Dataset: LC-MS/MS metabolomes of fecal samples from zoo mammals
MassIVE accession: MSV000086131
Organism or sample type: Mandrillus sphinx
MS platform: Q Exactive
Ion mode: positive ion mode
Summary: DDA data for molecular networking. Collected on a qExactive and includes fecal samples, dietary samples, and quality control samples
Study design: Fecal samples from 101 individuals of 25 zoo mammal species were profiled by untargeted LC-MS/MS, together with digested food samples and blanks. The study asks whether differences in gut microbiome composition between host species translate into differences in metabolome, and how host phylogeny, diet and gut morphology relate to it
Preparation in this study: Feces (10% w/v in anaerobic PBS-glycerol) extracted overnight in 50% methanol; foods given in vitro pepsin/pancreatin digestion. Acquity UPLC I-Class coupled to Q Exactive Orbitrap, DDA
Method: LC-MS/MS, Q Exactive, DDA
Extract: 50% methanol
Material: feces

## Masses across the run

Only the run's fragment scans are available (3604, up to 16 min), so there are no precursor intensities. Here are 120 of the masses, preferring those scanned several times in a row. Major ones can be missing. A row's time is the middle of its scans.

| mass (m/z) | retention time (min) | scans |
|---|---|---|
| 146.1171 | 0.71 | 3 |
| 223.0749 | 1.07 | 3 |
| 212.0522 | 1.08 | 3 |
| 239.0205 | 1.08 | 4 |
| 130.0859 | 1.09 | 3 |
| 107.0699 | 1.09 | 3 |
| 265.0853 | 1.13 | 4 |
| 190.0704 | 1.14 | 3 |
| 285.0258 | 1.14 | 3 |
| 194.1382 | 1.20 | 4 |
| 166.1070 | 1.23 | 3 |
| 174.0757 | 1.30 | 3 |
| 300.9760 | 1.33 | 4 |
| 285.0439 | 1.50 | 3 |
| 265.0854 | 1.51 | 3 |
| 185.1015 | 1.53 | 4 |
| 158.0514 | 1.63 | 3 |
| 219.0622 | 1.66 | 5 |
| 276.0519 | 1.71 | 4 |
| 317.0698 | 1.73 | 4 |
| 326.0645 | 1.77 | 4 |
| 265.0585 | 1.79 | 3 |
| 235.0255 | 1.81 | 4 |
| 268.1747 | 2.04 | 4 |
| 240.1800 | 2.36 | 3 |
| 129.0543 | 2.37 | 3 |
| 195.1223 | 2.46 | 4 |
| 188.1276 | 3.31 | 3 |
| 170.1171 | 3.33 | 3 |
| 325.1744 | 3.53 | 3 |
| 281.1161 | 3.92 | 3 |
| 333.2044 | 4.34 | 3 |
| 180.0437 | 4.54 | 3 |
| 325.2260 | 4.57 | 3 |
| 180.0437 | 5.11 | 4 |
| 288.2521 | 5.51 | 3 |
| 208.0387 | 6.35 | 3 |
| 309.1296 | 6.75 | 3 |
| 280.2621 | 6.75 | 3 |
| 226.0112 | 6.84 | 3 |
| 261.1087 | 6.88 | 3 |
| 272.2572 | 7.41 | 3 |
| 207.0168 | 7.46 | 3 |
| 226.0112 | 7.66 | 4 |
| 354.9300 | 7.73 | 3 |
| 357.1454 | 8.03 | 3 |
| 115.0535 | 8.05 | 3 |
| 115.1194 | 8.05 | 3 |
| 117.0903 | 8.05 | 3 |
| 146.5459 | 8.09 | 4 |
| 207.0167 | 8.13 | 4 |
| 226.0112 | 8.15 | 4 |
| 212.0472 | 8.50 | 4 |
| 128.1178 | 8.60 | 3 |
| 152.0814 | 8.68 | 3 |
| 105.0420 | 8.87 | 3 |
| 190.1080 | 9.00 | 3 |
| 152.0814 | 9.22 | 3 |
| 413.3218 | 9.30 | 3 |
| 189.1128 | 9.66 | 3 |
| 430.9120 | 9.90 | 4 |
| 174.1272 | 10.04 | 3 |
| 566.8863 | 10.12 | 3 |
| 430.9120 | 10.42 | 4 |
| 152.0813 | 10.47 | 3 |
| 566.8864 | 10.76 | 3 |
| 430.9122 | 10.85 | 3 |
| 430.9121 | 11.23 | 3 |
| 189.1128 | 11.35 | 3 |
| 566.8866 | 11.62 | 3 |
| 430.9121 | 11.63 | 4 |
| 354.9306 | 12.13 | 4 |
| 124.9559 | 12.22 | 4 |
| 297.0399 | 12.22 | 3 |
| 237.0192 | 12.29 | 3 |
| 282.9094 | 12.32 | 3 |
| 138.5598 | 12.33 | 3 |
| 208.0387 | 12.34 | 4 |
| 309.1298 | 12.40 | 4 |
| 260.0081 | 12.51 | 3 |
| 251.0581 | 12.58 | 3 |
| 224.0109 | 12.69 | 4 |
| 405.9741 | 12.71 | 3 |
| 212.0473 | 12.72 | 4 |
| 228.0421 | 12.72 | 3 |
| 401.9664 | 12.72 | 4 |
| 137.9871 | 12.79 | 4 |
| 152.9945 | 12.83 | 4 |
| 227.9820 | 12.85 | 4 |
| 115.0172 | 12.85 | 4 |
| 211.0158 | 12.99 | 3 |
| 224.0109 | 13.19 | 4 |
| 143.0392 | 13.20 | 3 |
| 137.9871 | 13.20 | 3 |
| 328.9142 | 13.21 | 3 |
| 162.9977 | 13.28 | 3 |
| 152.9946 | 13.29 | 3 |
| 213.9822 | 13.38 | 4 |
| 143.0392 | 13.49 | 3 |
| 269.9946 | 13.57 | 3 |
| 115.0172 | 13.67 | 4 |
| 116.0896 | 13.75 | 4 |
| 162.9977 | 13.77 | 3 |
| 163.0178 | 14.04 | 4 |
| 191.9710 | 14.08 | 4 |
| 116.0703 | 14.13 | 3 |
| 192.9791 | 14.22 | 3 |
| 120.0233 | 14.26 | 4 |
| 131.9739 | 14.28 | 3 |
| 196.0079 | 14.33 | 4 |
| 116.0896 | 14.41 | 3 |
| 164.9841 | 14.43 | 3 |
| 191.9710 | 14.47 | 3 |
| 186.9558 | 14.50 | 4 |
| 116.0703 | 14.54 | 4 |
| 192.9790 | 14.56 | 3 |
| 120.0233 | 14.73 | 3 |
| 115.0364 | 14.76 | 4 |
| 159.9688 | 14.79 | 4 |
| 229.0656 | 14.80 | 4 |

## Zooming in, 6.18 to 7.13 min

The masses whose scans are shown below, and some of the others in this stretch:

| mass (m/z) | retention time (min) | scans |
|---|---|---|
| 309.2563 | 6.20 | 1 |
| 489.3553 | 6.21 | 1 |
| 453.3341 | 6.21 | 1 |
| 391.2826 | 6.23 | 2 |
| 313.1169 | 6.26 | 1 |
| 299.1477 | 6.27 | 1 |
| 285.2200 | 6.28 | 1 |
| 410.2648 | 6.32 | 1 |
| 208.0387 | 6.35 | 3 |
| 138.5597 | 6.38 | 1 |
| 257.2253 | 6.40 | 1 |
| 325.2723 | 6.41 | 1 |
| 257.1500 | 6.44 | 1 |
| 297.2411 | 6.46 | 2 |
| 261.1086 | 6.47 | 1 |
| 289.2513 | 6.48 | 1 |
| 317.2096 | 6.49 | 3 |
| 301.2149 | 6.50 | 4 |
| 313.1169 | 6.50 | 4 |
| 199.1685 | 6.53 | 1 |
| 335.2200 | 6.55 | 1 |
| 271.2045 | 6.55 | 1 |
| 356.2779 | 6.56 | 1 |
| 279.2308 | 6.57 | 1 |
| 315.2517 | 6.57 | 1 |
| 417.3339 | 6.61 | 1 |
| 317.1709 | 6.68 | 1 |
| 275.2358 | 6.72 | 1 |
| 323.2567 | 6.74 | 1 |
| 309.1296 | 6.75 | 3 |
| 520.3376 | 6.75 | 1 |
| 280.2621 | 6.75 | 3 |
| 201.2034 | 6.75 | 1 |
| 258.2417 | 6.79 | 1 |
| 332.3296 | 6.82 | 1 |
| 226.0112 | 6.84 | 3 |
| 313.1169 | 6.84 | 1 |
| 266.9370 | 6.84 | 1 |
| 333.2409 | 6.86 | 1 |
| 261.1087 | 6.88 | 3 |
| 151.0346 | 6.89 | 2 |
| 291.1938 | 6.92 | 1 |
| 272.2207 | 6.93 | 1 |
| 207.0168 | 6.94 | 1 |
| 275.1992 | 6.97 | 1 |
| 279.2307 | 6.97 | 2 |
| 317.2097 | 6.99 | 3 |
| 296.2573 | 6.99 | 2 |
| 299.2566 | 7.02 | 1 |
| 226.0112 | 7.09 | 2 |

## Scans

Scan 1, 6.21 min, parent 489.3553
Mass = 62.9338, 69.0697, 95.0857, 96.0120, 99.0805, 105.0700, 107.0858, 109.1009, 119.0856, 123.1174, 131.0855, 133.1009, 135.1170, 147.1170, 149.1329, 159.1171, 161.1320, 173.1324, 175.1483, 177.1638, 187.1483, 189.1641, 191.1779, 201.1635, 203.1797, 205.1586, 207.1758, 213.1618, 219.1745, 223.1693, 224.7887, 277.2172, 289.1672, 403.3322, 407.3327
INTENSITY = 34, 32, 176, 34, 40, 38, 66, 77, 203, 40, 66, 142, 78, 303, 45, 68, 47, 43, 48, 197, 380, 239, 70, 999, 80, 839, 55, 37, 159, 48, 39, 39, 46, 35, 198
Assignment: euscaphic acid, CC1CCC2(C(=O)O)CCC3(C)C(=CCC4C5(C)CC(O)C(O)C(C)(C)C5CCC43C)C2C1(C)O or a close isomer (C30H48O5, [M+H]+). Likely class: Prenol lipids.
Fragment ions:
95.0857 = C7H11+
107.0858 = C8H11+
109.1009 = C8H13+
119.0856 = C9H11+
123.1174 = C9H15+
131.0855 = C10H11+
133.1009 = C10H13+
135.1170 = C10H15+
147.1170 = C11H15+
149.1329 = C11H17+
159.1171 = C12H15+
161.1320 = C12H17+
173.1324 = C13H17+
175.1483 = C13H19+
177.1638 = C13H21+
187.1483 = C14H19+
189.1641 = C14H21+
201.1635 = C15H21+
203.1797 = C15H23+
205.1586 = C14H21O+
219.1745 = C15H23O+
223.1693 = C14H23O2+
Chance of each structure for C30H48O5 [M+H]+:
euscaphic acid, CC1CCC2(C(=O)O)CCC3(C)C(=CCC4C5(C)CC(O)C(O)C(C)(C)C5CCC43C)C2C1(C)O (0.37)
arjunic acid, CC1(C)CCC2(C(=O)O)CCC3(C)C(=CCC4C5(C)CC(O)C(O)C(C)(C)C5CCC43C)C2C1O (0.07)
CC(C(=O)O)C1(O)CCC2C3=CCC4C5(C)CC(O)C(O)C(C)(C)C5CCC4(C)C3(C)CCC21C (0.04)
CC1(C)CCC2(C(=O)O)CCC3(C)C(=CCC4C5(C)CC(O)C(O)C(C)(C)C5CCC43C)C2(O)C1 (0.04)
other (0.48)

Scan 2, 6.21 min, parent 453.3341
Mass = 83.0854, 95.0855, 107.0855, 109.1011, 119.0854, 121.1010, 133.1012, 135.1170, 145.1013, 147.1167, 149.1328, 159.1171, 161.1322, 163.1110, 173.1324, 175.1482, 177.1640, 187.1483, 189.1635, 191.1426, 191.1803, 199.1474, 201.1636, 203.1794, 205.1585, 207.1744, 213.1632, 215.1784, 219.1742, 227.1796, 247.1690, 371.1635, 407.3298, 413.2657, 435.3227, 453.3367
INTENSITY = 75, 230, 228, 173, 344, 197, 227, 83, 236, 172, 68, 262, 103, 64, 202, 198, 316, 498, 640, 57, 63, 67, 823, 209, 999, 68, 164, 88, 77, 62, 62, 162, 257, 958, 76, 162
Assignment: Comes out with scan 1, and together they fit one molecule, C30H48O5, as [M+H]+ there and [M+H-2H2O]+ here. Without that clue: [M+H-H2O]+ of C30H46O4; a weak lead is C=C(C)C1CCC2(C(=O)O)CCC3(C)C(CCC4C5(C)CCC(=O)C(C)(C)C5C(O)CC43C)C12 or something close to it.
Fragment ions:
83.0854 = C6H11+
95.0855 = C7H11+
107.0855 = C8H11+
109.1011 = C8H13+
119.0854 = C9H11+
121.1010 = C9H13+
133.1012 = C10H13+
135.1170 = C10H15+
145.1013 = C11H13+
147.1167 = C11H15+
149.1328 = C11H17+
159.1171 = C12H15+
161.1322 = C12H17+
163.1110 = C11H15O+
173.1324 = C13H17+
175.1482 = C13H19+
177.1640 = C13H21+
187.1483 = C14H19+
189.1635 = C14H21+
191.1426 = C13H19O+
191.1803 = C14H23+
199.1474 = C15H19+
201.1636 = C15H21+
203.1794 = C15H23+
205.1585 = C14H21O+
207.1744 = C14H23O+
213.1632 = C16H21+
215.1784 = C16H23+
219.1742 = C15H23O+
227.1796 = C17H23+
247.1690 = C16H23O2+
407.3298 = C29H43O+ loss of CH2O2
453.3367 = C30H45O3+ precursor
Chance of each structure:
C=C(C)C1CCC2(C(=O)O)CCC3(C)C(CCC4C5(C)CCC(=O)C(C)(C)C5C(O)CC43C)C12 as [M+H-H2O]+ (0.33)
CC(C)C1C2CC3(CCC4(C)C(=CCC5C6(C)CCC(=O)C(C)(C)C6CCC54C)C13)C(=O)O2 as [M+H]+ (0.04)
other (0.63)

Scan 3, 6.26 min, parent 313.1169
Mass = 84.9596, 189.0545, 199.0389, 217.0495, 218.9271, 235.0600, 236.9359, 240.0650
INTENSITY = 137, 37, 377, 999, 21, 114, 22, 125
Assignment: Best formula C17H16N2O4 as [M+H]+; not identified further.
Fragment ions:
199.0389 = C12H7O3+ loss of C5H10N2O
217.0495 = C12H9O4+ loss of C5H8N2
240.0650 = C14H10NO3+ loss of C3H7NO

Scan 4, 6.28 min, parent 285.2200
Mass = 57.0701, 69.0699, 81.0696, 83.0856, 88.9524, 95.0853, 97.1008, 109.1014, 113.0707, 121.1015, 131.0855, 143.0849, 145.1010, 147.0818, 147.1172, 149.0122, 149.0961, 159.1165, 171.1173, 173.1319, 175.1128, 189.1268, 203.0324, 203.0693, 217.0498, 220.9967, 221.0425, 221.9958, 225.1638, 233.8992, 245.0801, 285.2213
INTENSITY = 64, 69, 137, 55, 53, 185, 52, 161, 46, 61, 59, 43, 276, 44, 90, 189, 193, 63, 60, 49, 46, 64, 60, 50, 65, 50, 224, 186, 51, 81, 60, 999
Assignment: Ion formula C20H29O+; adduct and structure open.
Fragment ions:
57.0701 = C4H9+
69.0699 = C5H9+
81.0696 = C6H9+
83.0856 = C6H11+
95.0853 = C7H11+ loss of C13H18O
97.1008 = C7H13+ loss of C13H16O
109.1014 = C8H13+ loss of C12H16O
121.1015 = C9H13+ loss of C11H16O
131.0855 = C10H11+ loss of C10H18O
143.0849 = C11H11+ loss of C9H18O
145.1010 = C11H13+ loss of C9H16O
147.1172 = C11H15+ loss of C9H14O
149.0961 = C10H13O+ loss of C10H16
159.1165 = C12H15+ loss of C8H14O
171.1173 = C13H15+ loss of C7H14O
173.1319 = C13H17+ loss of C7H12O
189.1268 = C13H17O+ loss of C7H12
225.1638 = C17H21+ loss of C3H8O
285.2213 = C20H29O+ precursor
Chance of each structure for C20H30O2 [M+H-H2O]+:
Mibolerone, CC1CC2=CC(=O)CCC2C2CCC3(C)C(CCC3(C)O)C12 (0.26)
other (0.74)

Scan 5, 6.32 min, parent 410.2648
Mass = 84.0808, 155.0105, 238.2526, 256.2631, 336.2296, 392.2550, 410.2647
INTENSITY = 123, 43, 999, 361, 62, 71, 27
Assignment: Lipid LPE O-14:1 (C19H40NO6P, [M+H]+); chains and positions are not fixed.
Fragment ions:
84.0808 = C5H10N+
155.0105 = C3H8O5P+
238.2526 = C16H32N+ loss of C3H9O6P
256.2631 = C16H34NO+ loss of C3H7O5P
336.2296 = C16H35NO4P+ loss of C3H6O2
392.2550 = C19H39NO5P+ loss of H2O
410.2647 = C19H41NO6P+ precursor

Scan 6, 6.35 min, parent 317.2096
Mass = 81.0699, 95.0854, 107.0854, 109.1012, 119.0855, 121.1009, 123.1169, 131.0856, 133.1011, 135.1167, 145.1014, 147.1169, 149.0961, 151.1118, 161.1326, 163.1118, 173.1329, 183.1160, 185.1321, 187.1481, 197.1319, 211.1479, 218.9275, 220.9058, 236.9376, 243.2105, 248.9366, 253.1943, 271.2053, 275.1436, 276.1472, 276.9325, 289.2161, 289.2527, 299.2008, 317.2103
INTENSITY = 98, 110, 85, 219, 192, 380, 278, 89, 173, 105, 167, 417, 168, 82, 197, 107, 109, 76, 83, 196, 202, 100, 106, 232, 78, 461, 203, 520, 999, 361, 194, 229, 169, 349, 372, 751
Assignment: Ion formula C20H29O3+; adduct and structure open.
Fragment ions:
81.0699 = C6H9+
95.0854 = C7H11+
107.0854 = C8H11+
109.1012 = C8H13+
119.0855 = C9H11+ loss of C11H18O3
121.1009 = C9H13+ loss of C11H16O3
123.1169 = C9H15+ loss of C11H14O3
131.0856 = C10H11+ loss of C10H18O3
133.1011 = C10H13+ loss of C10H16O3
135.1167 = C10H15+ loss of C10H14O3
145.1014 = C11H13+ loss of C9H16O3
147.1169 = C11H15+ loss of C9H14O3
149.0961 = C10H13O+ loss of C10H16O2
151.1118 = C10H15O+ loss of C10H14O2
161.1326 = C12H17+ loss of C8H12O3
163.1118 = C11H15O+ loss of C9H14O2
173.1329 = C13H17+ loss of C7H12O3
183.1160 = C14H15+ loss of C6H14O3
185.1321 = C14H17+ loss of C6H12O3
187.1481 = C14H19+ loss of C6H10O3
197.1319 = C15H17+ loss of C5H12O3
211.1479 = C16H19+ loss of C4H10O3
243.2105 = C18H27+ loss of C2H2O3
253.1943 = C19H25+ loss of CH2O2 + H2O
271.2053 = C19H27O+ loss of CH2O2
289.2161 = C19H29O2+ loss of CO
299.2008 = C20H27O2+ loss of H2O
317.2103 = C20H29O3+ precursor

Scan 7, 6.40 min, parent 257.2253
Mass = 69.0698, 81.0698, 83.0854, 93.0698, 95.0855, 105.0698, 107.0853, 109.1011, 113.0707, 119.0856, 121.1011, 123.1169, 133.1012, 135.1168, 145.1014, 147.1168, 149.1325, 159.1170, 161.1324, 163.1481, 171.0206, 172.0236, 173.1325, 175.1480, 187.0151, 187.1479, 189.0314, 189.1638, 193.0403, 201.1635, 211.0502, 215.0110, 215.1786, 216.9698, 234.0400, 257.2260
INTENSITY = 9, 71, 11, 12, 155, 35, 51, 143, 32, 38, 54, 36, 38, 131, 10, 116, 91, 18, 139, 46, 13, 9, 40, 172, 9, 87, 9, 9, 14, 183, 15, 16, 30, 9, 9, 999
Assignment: Ion formula C19H29+; adduct and structure open. Likely class: Steroids and steroid derivatives.
Fragment ions:
69.0698 = C5H9+ loss of C14H20
81.0698 = C6H9+ loss of C13H20
83.0854 = C6H11+ loss of C13H18
93.0698 = C7H9+ loss of C12H20
95.0855 = C7H11+ loss of C12H18
105.0698 = C8H9+ loss of C11H20
107.0853 = C8H11+ loss of C11H18
109.1011 = C8H13+ loss of C11H16
119.0856 = C9H11+ loss of C10H18
121.1011 = C9H13+ loss of C10H16
123.1169 = C9H15+ loss of C10H14
133.1012 = C10H13+ loss of C9H16
135.1168 = C10H15+ loss of C9H14
145.1014 = C11H13+ loss of C8H16
147.1168 = C11H15+ loss of C8H14
149.1325 = C11H17+ loss of C8H12
159.1170 = C12H15+ loss of C7H14
161.1324 = C12H17+ loss of C7H12
163.1481 = C12H19+ loss of C7H10
173.1325 = C13H17+ loss of C6H12
175.1480 = C13H19+ loss of C6H10
187.1479 = C14H19+ loss of C5H10
189.1638 = C14H21+ loss of C5H8
201.1635 = C15H21+ loss of C4H8
215.1786 = C16H23+ loss of C3H6
257.2260 = C19H29+ precursor
Chance of each structure:
Androstane-3,17-diol, CC12CCC3C(CCC4CC(O)CCC43C)C1CCC2O as [M+H-2H2O]+ (0.17)
CC12CCCC1C1CC=C3CC(O)CCC3(C)C1CC2 as [M+H-H2O]+ (0.09)
CC12CCCC=C1CCC1C2CCC2(C)C(O)CCC12 as [M+H-H2O]+ (0.09)
other (0.65)

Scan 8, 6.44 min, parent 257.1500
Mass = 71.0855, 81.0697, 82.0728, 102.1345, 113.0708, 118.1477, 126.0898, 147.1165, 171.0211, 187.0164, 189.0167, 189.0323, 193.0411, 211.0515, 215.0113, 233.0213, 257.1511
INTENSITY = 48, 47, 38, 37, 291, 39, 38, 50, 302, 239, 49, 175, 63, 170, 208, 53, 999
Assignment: Tentative composition C15H22NaO2+. This ion alone may not settle the call.

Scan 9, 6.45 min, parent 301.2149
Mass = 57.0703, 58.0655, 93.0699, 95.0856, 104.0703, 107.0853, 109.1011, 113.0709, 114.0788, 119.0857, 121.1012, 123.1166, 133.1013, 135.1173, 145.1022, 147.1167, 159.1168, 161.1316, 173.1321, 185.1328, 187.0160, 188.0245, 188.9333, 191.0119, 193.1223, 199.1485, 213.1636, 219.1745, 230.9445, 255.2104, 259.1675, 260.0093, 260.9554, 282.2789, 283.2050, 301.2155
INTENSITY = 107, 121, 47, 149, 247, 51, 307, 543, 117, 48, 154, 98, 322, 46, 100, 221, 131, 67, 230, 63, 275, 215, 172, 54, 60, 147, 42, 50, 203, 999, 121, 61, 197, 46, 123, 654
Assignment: Ion formula C20H29O2+; adduct and structure open.
Fragment ions:
57.0703 = C4H9+
93.0699 = C7H9+
95.0856 = C7H11+
107.0853 = C8H11+ loss of C12H18O2
109.1011 = C8H13+ loss of C12H16O2
119.0857 = C9H11+ loss of C11H18O2
121.1012 = C9H13+ loss of C11H16O2
123.1166 = C9H15+ loss of C11H14O2
133.1013 = C10H13+ loss of C10H16O2
135.1173 = C10H15+ loss of C10H14O2
147.1167 = C11H15+ loss of C9H14O2
159.1168 = C12H15+ loss of C8H14O2
161.1316 = C12H17+ loss of C8H12O2
173.1321 = C13H17+ loss of C7H12O2
185.1328 = C14H17+ loss of C6H12O2
193.1223 = C12H17O2+ loss of C8H12
199.1485 = C15H19+ loss of C5H10O2
213.1636 = C16H21+ loss of C4H8O2
219.1745 = C15H23O+ loss of C5H6O
255.2104 = C19H27+ loss of CH2O2
283.2050 = C20H27O+ loss of H2O
301.2155 = C20H29O2+ precursor

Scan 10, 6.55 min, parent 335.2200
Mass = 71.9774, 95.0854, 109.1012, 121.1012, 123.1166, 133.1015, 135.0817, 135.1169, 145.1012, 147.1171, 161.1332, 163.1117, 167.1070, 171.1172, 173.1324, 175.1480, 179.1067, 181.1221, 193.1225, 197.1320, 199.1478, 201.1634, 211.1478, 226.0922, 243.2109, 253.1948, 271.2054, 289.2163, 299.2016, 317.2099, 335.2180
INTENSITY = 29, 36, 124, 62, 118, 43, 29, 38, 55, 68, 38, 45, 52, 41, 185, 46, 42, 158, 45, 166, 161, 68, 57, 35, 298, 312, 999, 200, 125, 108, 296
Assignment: Likely formula C20H30O4 ([M+H]+, ion C20H31O4+).
Fragment ions:
109.1012 = C8H13+
121.1012 = C9H13+
123.1166 = C9H15+
133.1015 = C10H13+
145.1012 = C11H13+ loss of C9H18O4
147.1171 = C11H15+ loss of C9H16O4
163.1117 = C11H15O+ loss of C9H16O3
167.1070 = C10H15O2+ loss of C10H16O2
171.1172 = C13H15+ loss of C7H16O4
173.1324 = C13H17+ loss of C7H14O4
175.1480 = C13H19+ loss of C7H12O4
179.1067 = C11H15O2+ loss of C9H16O2
181.1221 = C11H17O2+ loss of C9H14O2
193.1225 = C12H17O2+ loss of C8H14O2
199.1478 = C15H19+ loss of C5H12O4
201.1634 = C15H21+ loss of C5H10O4
243.2109 = C18H27+ loss of C2H4O4
253.1948 = C19H25+
271.2054 = C19H27O+ loss of CH2O2 + H2O
289.2163 = C19H29O2+ loss of CH2O2
317.2099 = C20H29O3+ loss of H2O
335.2180 = C20H31O4+ precursor

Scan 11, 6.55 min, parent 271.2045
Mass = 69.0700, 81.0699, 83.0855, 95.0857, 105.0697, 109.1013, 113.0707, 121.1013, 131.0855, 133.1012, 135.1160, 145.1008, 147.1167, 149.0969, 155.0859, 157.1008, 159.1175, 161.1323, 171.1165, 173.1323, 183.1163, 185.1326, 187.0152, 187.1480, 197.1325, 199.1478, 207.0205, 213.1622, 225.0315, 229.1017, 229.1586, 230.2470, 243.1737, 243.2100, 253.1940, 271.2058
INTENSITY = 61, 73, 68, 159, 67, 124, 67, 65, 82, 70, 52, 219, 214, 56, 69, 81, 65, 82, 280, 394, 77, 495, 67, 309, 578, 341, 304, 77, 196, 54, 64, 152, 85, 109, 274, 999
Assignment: Ion formula C19H27O+; adduct and structure open.
Fragment ions:
69.0700 = C5H9+
81.0699 = C6H9+ loss of C13H18O
83.0855 = C6H11+ loss of C13H16O
95.0857 = C7H11+ loss of C12H16O
105.0697 = C8H9+ loss of C11H18O
109.1013 = C8H13+ loss of C11H14O
121.1013 = C9H13+ loss of C10H14O
131.0855 = C10H11+ loss of C9H16O
133.1012 = C10H13+ loss of C9H14O
135.1160 = C10H15+ loss of C9H12O
145.1008 = C11H13+ loss of C8H14O
147.1167 = C11H15+ loss of C8H12O
149.0969 = C10H13O+ loss of C9H14
155.0859 = C12H11+ loss of C7H16O
157.1008 = C12H13+ loss of C7H14O
159.1175 = C12H15+ loss of C7H12O
161.1323 = C12H17+ loss of C7H10O
171.1165 = C13H15+ loss of C6H12O
173.1323 = C13H17+ loss of C6H10O
183.1163 = C14H15+ loss of C5H12O
185.1326 = C14H17+ loss of C5H10O
187.1480 = C14H19+ loss of C5H8O
197.1325 = C15H17+ loss of C4H10O
199.1478 = C15H19+ loss of C4H8O
229.1586 = C16H21O+ loss of C3H6
243.1737 = C17H23O+ loss of C2H4
243.2100 = C18H27+ loss of CO
253.1940 = C19H25+ loss of H2O
271.2058 = C19H27O+ precursor

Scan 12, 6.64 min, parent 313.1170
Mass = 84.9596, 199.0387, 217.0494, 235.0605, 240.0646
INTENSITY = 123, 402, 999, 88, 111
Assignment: Ion C17H17N2O4+; neutral C17H16N2O4, RDBE 11; structure open.
Fragment ions:
199.0387 = C12H7O3+ loss of C5H10N2O
217.0494 = C12H9O4+ loss of C5H8N2
240.0646 = C14H10NO3+ loss of C3H7NO

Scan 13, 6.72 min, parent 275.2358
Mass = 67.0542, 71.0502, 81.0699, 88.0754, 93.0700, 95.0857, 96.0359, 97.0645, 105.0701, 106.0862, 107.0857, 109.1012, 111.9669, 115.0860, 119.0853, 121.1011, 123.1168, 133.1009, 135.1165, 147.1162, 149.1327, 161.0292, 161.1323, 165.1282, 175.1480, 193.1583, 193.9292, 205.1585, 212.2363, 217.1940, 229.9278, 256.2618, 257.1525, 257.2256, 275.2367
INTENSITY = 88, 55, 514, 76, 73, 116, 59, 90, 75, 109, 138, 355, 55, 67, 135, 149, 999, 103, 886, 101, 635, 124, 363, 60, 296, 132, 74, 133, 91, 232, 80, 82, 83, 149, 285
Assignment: Ion formula C19H31O+; adduct and structure open.
Fragment ions:
67.0542 = C5H7+
81.0699 = C6H9+ loss of C13H22O
93.0700 = C7H9+ loss of C12H22O
95.0857 = C7H11+ loss of C12H20O
97.0645 = C6H9O+ loss of C13H22
105.0701 = C8H9+ loss of C11H22O
107.0857 = C8H11+ loss of C11H20O
109.1012 = C8H13+ loss of C11H18O
119.0853 = C9H11+ loss of C10H20O
121.1011 = C9H13+ loss of C10H18O
123.1168 = C9H15+ loss of C10H16O
133.1009 = C10H13+ loss of C9H18O
135.1165 = C10H15+ loss of C9H16O
147.1162 = C11H15+ loss of C8H16O
149.1327 = C11H17+ loss of C8H14O
161.1323 = C12H17+ loss of C7H14O
165.1282 = C11H17O+ loss of C8H14
175.1480 = C13H19+ loss of C6H12O
193.1583 = C13H21O+ loss of C6H10
205.1585 = C14H21O+ loss of C5H10
217.1940 = C16H25+ loss of C3H6O
257.2256 = C19H29+ loss of H2O
275.2367 = C19H31O+ precursor

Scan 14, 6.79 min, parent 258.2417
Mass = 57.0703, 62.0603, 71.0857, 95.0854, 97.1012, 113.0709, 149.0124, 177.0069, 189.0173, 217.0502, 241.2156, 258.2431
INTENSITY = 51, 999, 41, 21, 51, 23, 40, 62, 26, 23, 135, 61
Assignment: NAE 13:0, C15H31NO2, [M+H]+; N-acylethanolamine by its class-specific fragments. The spectrum gives chain length, not branching or attachment site.
Fragment ions:
57.0703 = C4H9+
62.0603 = C2H8NO+ loss of C13H24O
71.0857 = C5H11+ loss of C10H21NO2
97.1012 = C7H13+ loss of C8H19NO2
241.2156 = C15H29O2+ loss of NH3
258.2431 = C15H32NO2+ precursor

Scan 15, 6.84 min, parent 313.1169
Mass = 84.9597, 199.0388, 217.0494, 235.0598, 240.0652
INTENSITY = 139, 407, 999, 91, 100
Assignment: Formula C17H16N2O4 ([M+H]+), rings plus double bonds: 11. No structure assigned.
Fragment ions:
199.0388 = C12H7O3+ loss of C5H10N2O
217.0494 = C12H9O4+ loss of C5H8N2
240.0652 = C14H10NO3+ loss of C3H7NO

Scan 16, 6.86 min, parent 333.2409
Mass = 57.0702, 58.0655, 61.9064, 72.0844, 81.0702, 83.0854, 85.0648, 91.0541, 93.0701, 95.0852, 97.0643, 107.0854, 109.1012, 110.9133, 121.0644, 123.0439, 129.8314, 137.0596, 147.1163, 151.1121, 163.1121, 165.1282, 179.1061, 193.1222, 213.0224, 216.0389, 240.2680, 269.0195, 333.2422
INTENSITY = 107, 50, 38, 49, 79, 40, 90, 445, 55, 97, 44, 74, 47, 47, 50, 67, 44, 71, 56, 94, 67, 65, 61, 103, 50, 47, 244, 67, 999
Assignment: Likely formula C21H32O3 ([M+H]+, ion C21H33O3+).
Fragment ions:
57.0702 = C4H9+
81.0702 = C6H9+
83.0854 = C6H11+
85.0648 = C5H9O+
91.0541 = C7H7+
93.0701 = C7H9+
95.0852 = C7H11+
97.0643 = C6H9O+
107.0854 = C8H11+
109.1012 = C8H13+
121.0644 = C8H9O+
123.0439 = C7H7O2+
137.0596 = C8H9O2+ loss of C13H24O
147.1163 = C11H15+ loss of C10H18O3
151.1121 = C10H15O+ loss of C11H18O2
163.1121 = C11H15O+ loss of C10H18O2
165.1282 = C11H17O+ loss of C10H16O2
179.1061 = C11H15O2+ loss of C10H18O
193.1222 = C12H17O2+ loss of C9H16O
333.2422 = C21H33O3+ precursor
Chance of each structure for C21H32O3 [M+H]+:
oxymetholone, CC12CC(=CO)C(=O)CC1CCC1C2CCC2(C)C1CCC2(C)O (0.20)
14-(furan-3-yl)-3,7,11-trimethyltetradeca-6,11-dienoic acid, CC(=CCCc1ccoc1)CCCC(C)=CCCC(C)CC(=O)O (0.03)
other (0.77)

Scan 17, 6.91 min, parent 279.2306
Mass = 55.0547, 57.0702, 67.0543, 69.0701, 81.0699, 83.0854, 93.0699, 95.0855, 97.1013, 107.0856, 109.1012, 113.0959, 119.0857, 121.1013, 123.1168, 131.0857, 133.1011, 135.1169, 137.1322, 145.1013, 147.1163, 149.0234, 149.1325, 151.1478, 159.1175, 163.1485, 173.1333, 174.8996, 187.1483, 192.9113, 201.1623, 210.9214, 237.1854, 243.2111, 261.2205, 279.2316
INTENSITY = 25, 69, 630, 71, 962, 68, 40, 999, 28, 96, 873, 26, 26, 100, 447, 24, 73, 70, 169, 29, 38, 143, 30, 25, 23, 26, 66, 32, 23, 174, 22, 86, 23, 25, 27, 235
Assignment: Ion formula C18H31O2+; adduct and structure open. Likely class: Fatty Acyls.
Fragment ions:
57.0702 = C4H9+
67.0543 = C5H7+
69.0701 = C5H9+
81.0699 = C6H9+ loss of C12H22O2
83.0854 = C6H11+ loss of C12H20O2
93.0699 = C7H9+ loss of C11H22O2
95.0855 = C7H11+ loss of C11H20O2
107.0856 = C8H11+ loss of C10H20O2
109.1012 = C8H13+ loss of C10H18O2
121.1013 = C9H13+ loss of C9H18O2
123.1168 = C9H15+ loss of C9H16O2
133.1011 = C10H13+ loss of C8H18O2
135.1169 = C10H15+ loss of C8H16O2
137.1322 = C10H17+ loss of C8H14O2
279.2316 = C18H31O2+ precursor

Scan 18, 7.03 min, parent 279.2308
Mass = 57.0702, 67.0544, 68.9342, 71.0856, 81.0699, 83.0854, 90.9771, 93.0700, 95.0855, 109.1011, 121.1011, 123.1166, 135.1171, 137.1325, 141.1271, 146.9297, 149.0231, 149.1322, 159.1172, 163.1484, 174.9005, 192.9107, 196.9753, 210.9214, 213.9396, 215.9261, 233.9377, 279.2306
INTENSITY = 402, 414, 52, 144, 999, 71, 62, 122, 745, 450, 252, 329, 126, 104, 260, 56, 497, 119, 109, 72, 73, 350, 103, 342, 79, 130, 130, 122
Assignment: Ion formula C18H31O2+; adduct and structure open.
Fragment ions:
57.0702 = C4H9+
67.0544 = C5H7+
71.0856 = C5H11+
81.0699 = C6H9+ loss of C12H22O2
83.0854 = C6H11+ loss of C12H20O2
93.0700 = C7H9+ loss of C11H22O2
95.0855 = C7H11+ loss of C11H20O2
109.1011 = C8H13+ loss of C10H18O2
121.1011 = C9H13+ loss of C9H18O2
123.1166 = C9H15+ loss of C9H16O2
135.1171 = C10H15+ loss of C8H16O2
137.1325 = C10H17+ loss of C8H14O2
141.1271 = C9H17O+ loss of C9H14O
149.1322 = C11H17+ loss of C7H14O2
163.1484 = C12H19+ loss of C6H12O2
279.2306 = C18H31O2+ precursor

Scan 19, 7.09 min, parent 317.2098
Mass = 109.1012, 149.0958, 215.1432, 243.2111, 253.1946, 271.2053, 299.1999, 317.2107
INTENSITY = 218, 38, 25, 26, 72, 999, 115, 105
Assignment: Likely formula C20H28O3 ([M+H]+, ion C20H29O3+).
Fragment ions:
109.1012 = C8H13+
253.1946 = C19H25+ loss of CH2O2 + H2O
271.2053 = C19H27O+ loss of CH2O2
299.1999 = C20H27O2+ loss of H2O
317.2107 = C20H29O3+ precursor
Chance of each structure for C20H28O3 [M+H]+:
CC(C)C1=CCC2C(=CCC3C(C)(C(=O)O)CCCC23C)C1=O (0.09)
C=CC1(C)CC2CCC3C(C)(C(=O)O)CCCC3(C)C2=CC1=O (0.08)
7-oxo-13-epi-pimara-8,15-dien-18-oic acid, C=CC1(C)CCC2=C(C1)C(=O)CC1C(C)(C(=O)O)CCCC21C (0.08)
Gibberellin A12 aldehyde, C=C1CC23CC1CCC2C1(C)CCCC(C)(C(=O)O)C1C3C=O (0.04)
CC(C)C1=CC2=CCC3C(C)(C(=O)O)CCCC3(C)C2CC1=O (0.04)
other (0.67)

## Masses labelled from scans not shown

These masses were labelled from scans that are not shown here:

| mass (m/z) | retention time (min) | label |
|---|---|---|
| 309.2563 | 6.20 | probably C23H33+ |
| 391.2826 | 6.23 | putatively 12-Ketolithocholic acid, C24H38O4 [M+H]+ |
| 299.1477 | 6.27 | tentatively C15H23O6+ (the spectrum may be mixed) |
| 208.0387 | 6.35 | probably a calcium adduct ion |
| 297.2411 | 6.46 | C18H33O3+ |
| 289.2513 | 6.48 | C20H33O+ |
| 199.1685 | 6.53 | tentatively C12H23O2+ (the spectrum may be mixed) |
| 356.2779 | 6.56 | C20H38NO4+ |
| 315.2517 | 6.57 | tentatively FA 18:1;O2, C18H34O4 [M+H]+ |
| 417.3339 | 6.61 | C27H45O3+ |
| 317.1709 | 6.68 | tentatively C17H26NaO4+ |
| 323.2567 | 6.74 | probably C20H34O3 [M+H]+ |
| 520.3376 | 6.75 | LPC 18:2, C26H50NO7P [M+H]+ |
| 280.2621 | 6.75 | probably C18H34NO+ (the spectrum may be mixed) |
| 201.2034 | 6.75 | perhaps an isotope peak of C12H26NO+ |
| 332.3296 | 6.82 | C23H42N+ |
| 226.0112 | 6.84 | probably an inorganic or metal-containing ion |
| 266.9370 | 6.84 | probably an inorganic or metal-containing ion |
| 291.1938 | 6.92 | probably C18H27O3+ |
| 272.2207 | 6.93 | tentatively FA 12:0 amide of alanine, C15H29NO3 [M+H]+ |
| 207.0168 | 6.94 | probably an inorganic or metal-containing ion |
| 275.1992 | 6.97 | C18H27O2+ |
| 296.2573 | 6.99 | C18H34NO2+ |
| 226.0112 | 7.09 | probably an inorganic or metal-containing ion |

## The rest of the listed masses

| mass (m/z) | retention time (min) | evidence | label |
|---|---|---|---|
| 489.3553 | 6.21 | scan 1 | euscaphic acid or an isomer, C30H48O5 [M+H]+ |
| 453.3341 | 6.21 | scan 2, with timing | tentatively C=C(C)C1CCC2(C(=O)O)CCC3(C)C(CCC4C5(C)CCC(=O)C(C)(C)C5C(O)CC43C)C12 or an isomer, C30H46O4 [M+H-H2O]+, though it may just be [M+H-2H2O]+ of the molecule that gives 489.3553 (euscaphic acid or an isomer) |
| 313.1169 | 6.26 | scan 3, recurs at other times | probably C17H16N2O4 [M+H]+ (perhaps background, or a peak's tail) |
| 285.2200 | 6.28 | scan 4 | C20H29O+ |
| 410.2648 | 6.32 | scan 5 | LPE O-14:1, C19H40NO6P [M+H]+ |
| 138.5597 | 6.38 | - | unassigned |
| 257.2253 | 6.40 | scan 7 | C19H29+ |
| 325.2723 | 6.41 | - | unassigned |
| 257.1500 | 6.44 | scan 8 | tentatively C15H22NaO2+ |
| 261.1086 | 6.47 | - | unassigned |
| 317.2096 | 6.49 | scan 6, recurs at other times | C20H29O3+ (perhaps background, or a peak's tail) |
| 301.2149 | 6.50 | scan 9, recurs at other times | C20H29O2+ (perhaps background, or a peak's tail) |
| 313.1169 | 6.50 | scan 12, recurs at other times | C17H17N2O4+ (perhaps background, or a peak's tail) |
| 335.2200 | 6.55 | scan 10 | probably C20H30O4 [M+H]+ |
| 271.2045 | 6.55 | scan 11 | C19H27O+ |
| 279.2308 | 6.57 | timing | probably [M+H-2H2O]+ of the molecule that gives 315.2517 (tentatively FA 18:1;O2) |
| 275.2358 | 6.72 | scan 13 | C19H31O+ |
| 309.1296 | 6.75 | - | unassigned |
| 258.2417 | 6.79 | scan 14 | NAE 13:0, C15H31NO2 [M+H]+ |
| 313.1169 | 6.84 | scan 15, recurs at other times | probably C17H16N2O4 [M+H]+ (perhaps background, or a peak's tail) |
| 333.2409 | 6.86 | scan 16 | probably C21H32O3 [M+H]+ |
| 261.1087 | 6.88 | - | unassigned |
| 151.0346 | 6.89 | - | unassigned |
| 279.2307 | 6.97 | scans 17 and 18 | C18H31O2+ |
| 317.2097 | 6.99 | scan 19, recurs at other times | probably C20H28O3 [M+H]+ (perhaps background, or a peak's tail) |
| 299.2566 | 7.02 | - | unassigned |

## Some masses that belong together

- At 6.57 min, 2 masses probably come from one molecule, tentatively FA 18:1;O2 (C18H34O4): 315.2517 [M+H]+ and 279.2308 [M+H-2H2O]+.